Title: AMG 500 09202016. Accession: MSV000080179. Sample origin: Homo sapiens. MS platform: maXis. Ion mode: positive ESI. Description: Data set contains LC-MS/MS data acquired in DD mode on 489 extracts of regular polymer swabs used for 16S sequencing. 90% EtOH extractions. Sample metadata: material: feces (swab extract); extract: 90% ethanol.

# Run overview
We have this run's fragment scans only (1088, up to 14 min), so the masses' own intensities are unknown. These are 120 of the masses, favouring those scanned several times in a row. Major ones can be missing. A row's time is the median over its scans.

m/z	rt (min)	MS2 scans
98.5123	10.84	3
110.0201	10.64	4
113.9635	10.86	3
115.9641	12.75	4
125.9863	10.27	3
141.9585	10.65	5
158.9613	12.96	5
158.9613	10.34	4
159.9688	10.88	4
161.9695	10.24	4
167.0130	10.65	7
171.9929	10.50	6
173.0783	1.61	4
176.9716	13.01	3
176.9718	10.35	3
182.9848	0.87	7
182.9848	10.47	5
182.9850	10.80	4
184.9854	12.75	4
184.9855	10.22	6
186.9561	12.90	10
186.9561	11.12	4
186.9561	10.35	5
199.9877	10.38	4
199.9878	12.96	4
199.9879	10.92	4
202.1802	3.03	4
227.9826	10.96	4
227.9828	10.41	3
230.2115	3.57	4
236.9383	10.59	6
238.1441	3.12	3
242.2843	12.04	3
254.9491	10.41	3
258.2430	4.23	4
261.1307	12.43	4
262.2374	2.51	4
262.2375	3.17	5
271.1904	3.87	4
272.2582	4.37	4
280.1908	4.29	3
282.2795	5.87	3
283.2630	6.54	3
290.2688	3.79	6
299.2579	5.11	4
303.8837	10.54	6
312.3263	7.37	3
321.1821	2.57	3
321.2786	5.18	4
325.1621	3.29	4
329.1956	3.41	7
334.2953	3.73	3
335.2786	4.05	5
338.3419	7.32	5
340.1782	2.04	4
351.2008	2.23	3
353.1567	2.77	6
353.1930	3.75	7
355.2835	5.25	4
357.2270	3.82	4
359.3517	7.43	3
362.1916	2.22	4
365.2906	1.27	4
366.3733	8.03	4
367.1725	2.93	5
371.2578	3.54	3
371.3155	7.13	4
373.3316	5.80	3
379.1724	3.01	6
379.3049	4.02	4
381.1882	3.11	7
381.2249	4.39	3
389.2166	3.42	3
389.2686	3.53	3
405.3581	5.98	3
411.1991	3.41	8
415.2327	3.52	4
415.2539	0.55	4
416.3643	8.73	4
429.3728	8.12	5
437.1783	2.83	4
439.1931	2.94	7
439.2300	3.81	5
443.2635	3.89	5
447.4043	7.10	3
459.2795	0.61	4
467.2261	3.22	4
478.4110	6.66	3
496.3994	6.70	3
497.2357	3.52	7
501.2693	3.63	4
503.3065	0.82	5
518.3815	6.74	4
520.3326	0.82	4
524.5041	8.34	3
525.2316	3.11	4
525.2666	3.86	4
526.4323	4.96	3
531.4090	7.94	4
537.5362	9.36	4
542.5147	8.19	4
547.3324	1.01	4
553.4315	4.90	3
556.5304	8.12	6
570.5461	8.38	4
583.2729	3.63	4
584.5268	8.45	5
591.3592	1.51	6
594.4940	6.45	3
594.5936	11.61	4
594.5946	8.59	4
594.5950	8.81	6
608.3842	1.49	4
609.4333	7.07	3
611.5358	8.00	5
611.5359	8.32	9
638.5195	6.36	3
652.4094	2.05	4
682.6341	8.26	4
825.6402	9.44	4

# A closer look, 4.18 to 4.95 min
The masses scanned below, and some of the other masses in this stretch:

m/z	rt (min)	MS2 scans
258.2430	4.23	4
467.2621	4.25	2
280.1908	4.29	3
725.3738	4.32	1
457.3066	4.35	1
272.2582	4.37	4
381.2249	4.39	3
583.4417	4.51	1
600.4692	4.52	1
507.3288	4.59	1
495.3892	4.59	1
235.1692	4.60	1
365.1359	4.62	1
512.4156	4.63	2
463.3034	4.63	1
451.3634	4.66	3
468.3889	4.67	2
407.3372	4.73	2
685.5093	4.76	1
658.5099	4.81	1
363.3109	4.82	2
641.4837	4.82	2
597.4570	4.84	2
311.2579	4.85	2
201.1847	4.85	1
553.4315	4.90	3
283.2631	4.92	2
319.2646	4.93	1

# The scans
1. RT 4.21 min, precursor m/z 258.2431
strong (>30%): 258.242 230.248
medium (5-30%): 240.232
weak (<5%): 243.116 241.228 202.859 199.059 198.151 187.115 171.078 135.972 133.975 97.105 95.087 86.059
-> The ion is C15H32NO2+. Estimated probability 0.98.

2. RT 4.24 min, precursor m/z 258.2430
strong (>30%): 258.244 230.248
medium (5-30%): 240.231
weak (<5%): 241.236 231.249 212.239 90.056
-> C15H32NO2+; most likely C15H31NO2 as [M+H]+. No structure assigned. Estimated probability 0.95.

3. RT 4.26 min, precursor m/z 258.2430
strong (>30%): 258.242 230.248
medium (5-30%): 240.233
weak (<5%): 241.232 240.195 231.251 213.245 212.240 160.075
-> Fragment formulas: 240.233 C15H30NO+, 230.248 C14H32NO+. C15H32NO2+; most likely C15H31NO2 as [M+H]+. No structure assigned. Estimated probability 0.94.

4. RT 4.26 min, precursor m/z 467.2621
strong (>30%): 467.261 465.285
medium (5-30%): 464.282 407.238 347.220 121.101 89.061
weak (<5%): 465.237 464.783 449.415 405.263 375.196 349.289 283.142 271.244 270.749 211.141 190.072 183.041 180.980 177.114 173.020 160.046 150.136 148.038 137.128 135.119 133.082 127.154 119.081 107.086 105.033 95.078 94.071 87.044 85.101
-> Best ion formula, uncertain: C23H40NaO8+. A better scan would help confirm this.

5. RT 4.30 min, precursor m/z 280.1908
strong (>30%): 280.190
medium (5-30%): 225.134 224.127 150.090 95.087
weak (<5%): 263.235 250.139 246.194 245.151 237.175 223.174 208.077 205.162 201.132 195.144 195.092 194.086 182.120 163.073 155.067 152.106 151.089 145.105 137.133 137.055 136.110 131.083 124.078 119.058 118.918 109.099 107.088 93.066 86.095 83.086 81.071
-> Losses from the precursor: C4H8 to 224.127. Fragment formulas: 224.127 C12H18NO3+, 83.086 C6H11+, 81.071 C6H9+. C16H26NO3+; most likely C16H25NO3 as [M+H]+. No structure assigned.

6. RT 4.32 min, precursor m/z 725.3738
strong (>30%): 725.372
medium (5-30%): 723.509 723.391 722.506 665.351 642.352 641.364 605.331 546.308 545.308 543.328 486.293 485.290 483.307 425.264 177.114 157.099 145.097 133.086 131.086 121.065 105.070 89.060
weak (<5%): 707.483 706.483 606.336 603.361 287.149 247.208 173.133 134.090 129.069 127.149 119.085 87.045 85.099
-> Losses from the precursor: C2H4O2 to 665.351, C6H12O6 to 545.308. Best ion formula, uncertain: C35H58NaO14+. A better scan would help confirm this. Estimated probability 0.74.

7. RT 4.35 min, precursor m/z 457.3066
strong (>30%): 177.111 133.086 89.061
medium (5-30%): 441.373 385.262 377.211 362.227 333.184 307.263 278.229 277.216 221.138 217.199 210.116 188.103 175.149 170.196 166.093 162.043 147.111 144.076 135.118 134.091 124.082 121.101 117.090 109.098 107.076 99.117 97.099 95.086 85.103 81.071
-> By mass alone: 144.076 C5H10N3O2+, 135.118 C10H15+, 99.117 C7H15+, 95.086 C7H11+, 81.071 C6H9+.

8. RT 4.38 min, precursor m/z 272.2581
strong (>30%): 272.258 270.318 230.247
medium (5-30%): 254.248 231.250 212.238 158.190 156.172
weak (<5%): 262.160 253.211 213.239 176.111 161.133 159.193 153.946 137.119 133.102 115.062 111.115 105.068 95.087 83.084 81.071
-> Losses from the precursor: H2O to 254.248, C2H2O to 230.247. Assigned ions: 230.247 C14H32NO+, 212.238 C14H30N+, 158.190 C10H24N+. C16H34NO2+; most likely C16H33NO2 as [M+H]+. No structure assigned. Estimated probability 0.73.
Ranked candidates for C16H33NO2 [M+H]+:
N-dodecyl-N-(2-hydroxyethyl)acetamide, CCCCCCCCCCCCN(CCO)C(C)=O: 19%
not listed: 81%

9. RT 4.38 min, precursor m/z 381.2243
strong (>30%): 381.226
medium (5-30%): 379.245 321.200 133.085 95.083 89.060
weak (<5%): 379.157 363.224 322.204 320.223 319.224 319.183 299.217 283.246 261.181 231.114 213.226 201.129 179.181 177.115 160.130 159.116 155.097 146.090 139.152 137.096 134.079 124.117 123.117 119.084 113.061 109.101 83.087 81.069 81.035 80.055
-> Best ion formula, uncertain: C19H34NaO6+. A better scan would help confirm this.

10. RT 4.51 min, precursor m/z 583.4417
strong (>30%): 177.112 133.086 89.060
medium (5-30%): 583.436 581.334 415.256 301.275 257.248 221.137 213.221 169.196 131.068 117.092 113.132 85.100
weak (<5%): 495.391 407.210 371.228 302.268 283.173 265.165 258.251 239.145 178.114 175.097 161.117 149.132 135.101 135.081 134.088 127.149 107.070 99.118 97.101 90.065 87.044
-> [M+H]+ of C30H62O10; a weak lead is Polidocanol, CCCCCCCCCCCCOCCOCCOCCOCCOCCOCCOCCOCCOCCO or something close to it. Estimated probability 0.58. Class: Organooxygen compounds.

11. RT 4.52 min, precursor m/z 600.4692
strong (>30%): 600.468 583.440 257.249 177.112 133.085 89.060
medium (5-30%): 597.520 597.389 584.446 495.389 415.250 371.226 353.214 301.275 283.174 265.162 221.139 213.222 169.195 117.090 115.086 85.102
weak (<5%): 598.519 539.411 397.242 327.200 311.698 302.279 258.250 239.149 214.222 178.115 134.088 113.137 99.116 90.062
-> Elutes with scan 10, and the two masses fit one molecule, C30H62O10, as [M+H]+ there and [M+NH4]+ here. Losses from the precursor: NH3 to 583.440. Assigned product ions: 583.440 C30H63O10+, 133.085 C6H13O3+. [M+NH4]+ of C30H62O10; a weak lead is Polidocanol, CCCCCCCCCCCCOCCOCCOCCOCCOCCOCCOCCOCCOCCO or something close to it. Estimated probability 0.57. Class: Organooxygen compounds.

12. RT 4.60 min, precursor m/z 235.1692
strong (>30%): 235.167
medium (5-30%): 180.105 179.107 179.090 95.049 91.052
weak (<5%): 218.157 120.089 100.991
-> Losses from the precursor: C4H8 to 179.107. By mass alone: 95.049 C6H7O+.

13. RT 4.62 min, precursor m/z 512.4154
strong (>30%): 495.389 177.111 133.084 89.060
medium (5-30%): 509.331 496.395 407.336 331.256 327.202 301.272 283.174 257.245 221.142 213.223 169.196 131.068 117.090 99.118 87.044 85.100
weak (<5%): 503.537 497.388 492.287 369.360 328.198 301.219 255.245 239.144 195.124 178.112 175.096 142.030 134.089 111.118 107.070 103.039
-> Losses from the precursor: NH3 to 495.389. [M+NH4]+ of C26H54O8; a weak lead is Dodecylheptaglycol, CCCCCCCCCCCCOCCOCCOCCOCCOCCOCCOCCO or something close to it. Estimated probability 0.67. Class: Organooxygen compounds.

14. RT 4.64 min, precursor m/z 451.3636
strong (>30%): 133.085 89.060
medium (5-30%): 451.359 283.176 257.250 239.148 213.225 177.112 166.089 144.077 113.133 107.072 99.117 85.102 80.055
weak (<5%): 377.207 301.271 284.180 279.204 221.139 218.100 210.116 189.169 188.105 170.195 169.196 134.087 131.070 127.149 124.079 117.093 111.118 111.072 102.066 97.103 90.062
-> Fragments: 283.176 C12H27O7+, 85.102 C6H13+. The ion is C24H51O7+. Estimated probability 1.00. Class: Organooxygen compounds.

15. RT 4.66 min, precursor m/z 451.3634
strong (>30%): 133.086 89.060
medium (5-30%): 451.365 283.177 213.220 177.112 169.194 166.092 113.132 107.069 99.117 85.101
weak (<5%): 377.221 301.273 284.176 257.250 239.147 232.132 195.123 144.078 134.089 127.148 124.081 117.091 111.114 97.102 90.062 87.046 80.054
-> The ion is C24H51O7+. Estimated probability 1.00. Class: Organooxygen compounds.

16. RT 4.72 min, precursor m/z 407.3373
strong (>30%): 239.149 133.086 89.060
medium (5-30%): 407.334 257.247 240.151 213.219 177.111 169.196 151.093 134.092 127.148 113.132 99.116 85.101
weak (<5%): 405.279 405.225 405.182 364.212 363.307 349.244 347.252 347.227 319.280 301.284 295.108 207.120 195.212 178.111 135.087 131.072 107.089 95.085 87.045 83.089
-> Fragments: 239.149 C10H23O6+, 113.132 C8H17+, 99.116 C7H15+, 85.101 C6H13+. Formula C22H46O6, ion [M+H]+. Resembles Laureth-5 (CCCCCCCCCCCCOCCOCCOCCOCCOCCO) but not peak for peak; possibly an isomer. Branching and double-bond position are not determined by this spectrum. Belongs to Organic oxygen compounds / Organooxygen compounds.

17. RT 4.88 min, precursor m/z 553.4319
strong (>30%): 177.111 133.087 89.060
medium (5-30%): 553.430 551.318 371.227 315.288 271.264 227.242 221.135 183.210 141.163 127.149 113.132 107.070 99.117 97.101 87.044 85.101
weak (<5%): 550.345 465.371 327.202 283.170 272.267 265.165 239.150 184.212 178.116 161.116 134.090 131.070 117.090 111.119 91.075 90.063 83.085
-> Fragments: 133.087 C6H13O3+, 89.060 C4H9O2+. C29H61O9+; most likely C29H60O9 as [M+H]+. No structure assigned. Estimated probability 0.96. Class: Organooxygen compounds.
Ranked candidates for C29H60O9 [M+H]+:
CCCCCCCCCCCCCOCCOCCOCCOCCOCCOCCOCCOCCO: 36%
CC(C)CCCCCCCCCCOCCOCCOCCOCCOCCOCCOCCOCCO: 5%
not listed: 59%

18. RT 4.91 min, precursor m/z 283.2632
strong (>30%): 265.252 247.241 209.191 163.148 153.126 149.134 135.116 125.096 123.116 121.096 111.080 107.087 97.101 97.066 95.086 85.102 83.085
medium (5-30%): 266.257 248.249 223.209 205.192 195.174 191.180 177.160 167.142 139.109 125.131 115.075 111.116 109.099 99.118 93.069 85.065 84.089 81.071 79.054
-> Assigned product ions: 265.252 C18H33O+, 247.241 C18H31+. The ion is C18H35O2+. Estimated probability 1.00.

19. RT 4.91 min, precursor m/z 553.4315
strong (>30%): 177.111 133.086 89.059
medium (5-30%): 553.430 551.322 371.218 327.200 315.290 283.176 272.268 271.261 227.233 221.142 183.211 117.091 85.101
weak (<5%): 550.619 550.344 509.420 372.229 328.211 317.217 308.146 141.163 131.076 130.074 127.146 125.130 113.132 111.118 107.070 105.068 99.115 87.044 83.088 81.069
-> C29H61O9+; most likely C29H60O9 as [M+H]+. No structure assigned. Estimated probability 0.92. Class: Organooxygen compounds.
Ranked candidates for C29H60O9 [M+H]+:
CCCCCCCCCCCCCOCCOCCOCCOCCOCCOCCOCCOCCO: 36%
CC(C)CCCCCCCCCCOCCOCCOCCOCCOCCOCCOCCOCCO: 5%
not listed: 59%

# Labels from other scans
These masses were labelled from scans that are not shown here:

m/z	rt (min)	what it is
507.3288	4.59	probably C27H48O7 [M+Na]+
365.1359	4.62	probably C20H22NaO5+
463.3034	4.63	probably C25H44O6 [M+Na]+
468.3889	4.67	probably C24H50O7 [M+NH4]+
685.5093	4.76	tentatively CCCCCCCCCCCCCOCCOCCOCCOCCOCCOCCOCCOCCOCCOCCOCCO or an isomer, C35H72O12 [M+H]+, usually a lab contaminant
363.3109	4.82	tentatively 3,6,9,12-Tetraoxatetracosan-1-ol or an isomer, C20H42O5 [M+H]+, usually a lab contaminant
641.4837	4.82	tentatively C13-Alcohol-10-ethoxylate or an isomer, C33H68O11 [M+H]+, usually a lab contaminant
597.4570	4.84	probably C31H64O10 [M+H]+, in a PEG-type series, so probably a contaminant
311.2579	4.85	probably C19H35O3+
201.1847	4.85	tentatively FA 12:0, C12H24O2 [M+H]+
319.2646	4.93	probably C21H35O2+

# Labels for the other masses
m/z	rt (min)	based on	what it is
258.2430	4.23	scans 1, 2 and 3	probably C15H31NO2 [M+H]+
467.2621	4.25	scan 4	tentatively C23H40NaO8+
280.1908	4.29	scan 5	probably C16H25NO3 [M+H]+
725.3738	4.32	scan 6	tentatively C35H58NaO14+
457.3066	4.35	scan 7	unlabelled
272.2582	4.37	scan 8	probably C16H33NO2 [M+H]+
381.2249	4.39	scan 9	tentatively C19H34NaO6+
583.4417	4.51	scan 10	tentatively Polidocanol or an isomer, C30H62O10 [M+H]+, usually a lab contaminant
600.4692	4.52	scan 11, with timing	probably [M+NH4]+ of the molecule that gives 583.4417 (tentatively Polidocanol or an isomer), usually a lab contaminant
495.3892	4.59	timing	probably [M+H]+ of the molecule that gives 512.4156 (tentatively Dodecylheptaglycol or an isomer), usually a lab contaminant
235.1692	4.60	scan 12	unlabelled
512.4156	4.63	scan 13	tentatively Dodecylheptaglycol or an isomer, C26H54O8 [M+NH4]+, usually a lab contaminant
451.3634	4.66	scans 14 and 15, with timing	probably [M+H]+ of the molecule that gives 468.3889 (C24H50O7)
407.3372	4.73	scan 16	tentatively Laureth-5 or an isomer, C22H46O6 [M+H]+, usually a lab contaminant
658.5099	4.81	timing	probably [M+NH4]+ of the molecule that gives 641.4837 (tentatively C13-Alcohol-10-ethoxylate or an isomer), usually a lab contaminant
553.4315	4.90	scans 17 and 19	probably C29H60O9 [M+H]+, in a PEG-type series, so probably a contaminant
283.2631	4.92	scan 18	C18H35O2+

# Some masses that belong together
- At 4.51 min, 2 masses probably come from one molecule, tentatively Polidocanol or an isomer (C30H62O10), usually a lab contaminant: 583.4417 [M+H]+ and 600.4692 [M+NH4]+.
- At 4.63 min, 2 masses probably come from one molecule, tentatively Dodecylheptaglycol or an isomer (C26H54O8), usually a lab contaminant: 512.4156 [M+NH4]+ and 495.3892 [M+H]+.
- At 4.67 min, 2 masses probably come from one molecule, C24H50O7: 468.3889 [M+NH4]+ and 451.3634 [M+H]+.
- At 4.82 min, 2 masses probably come from one molecule, tentatively C13-Alcohol-10-ethoxylate or an isomer (C33H68O11), usually a lab contaminant: 641.4837 [M+H]+ and 658.5099 [M+NH4]+.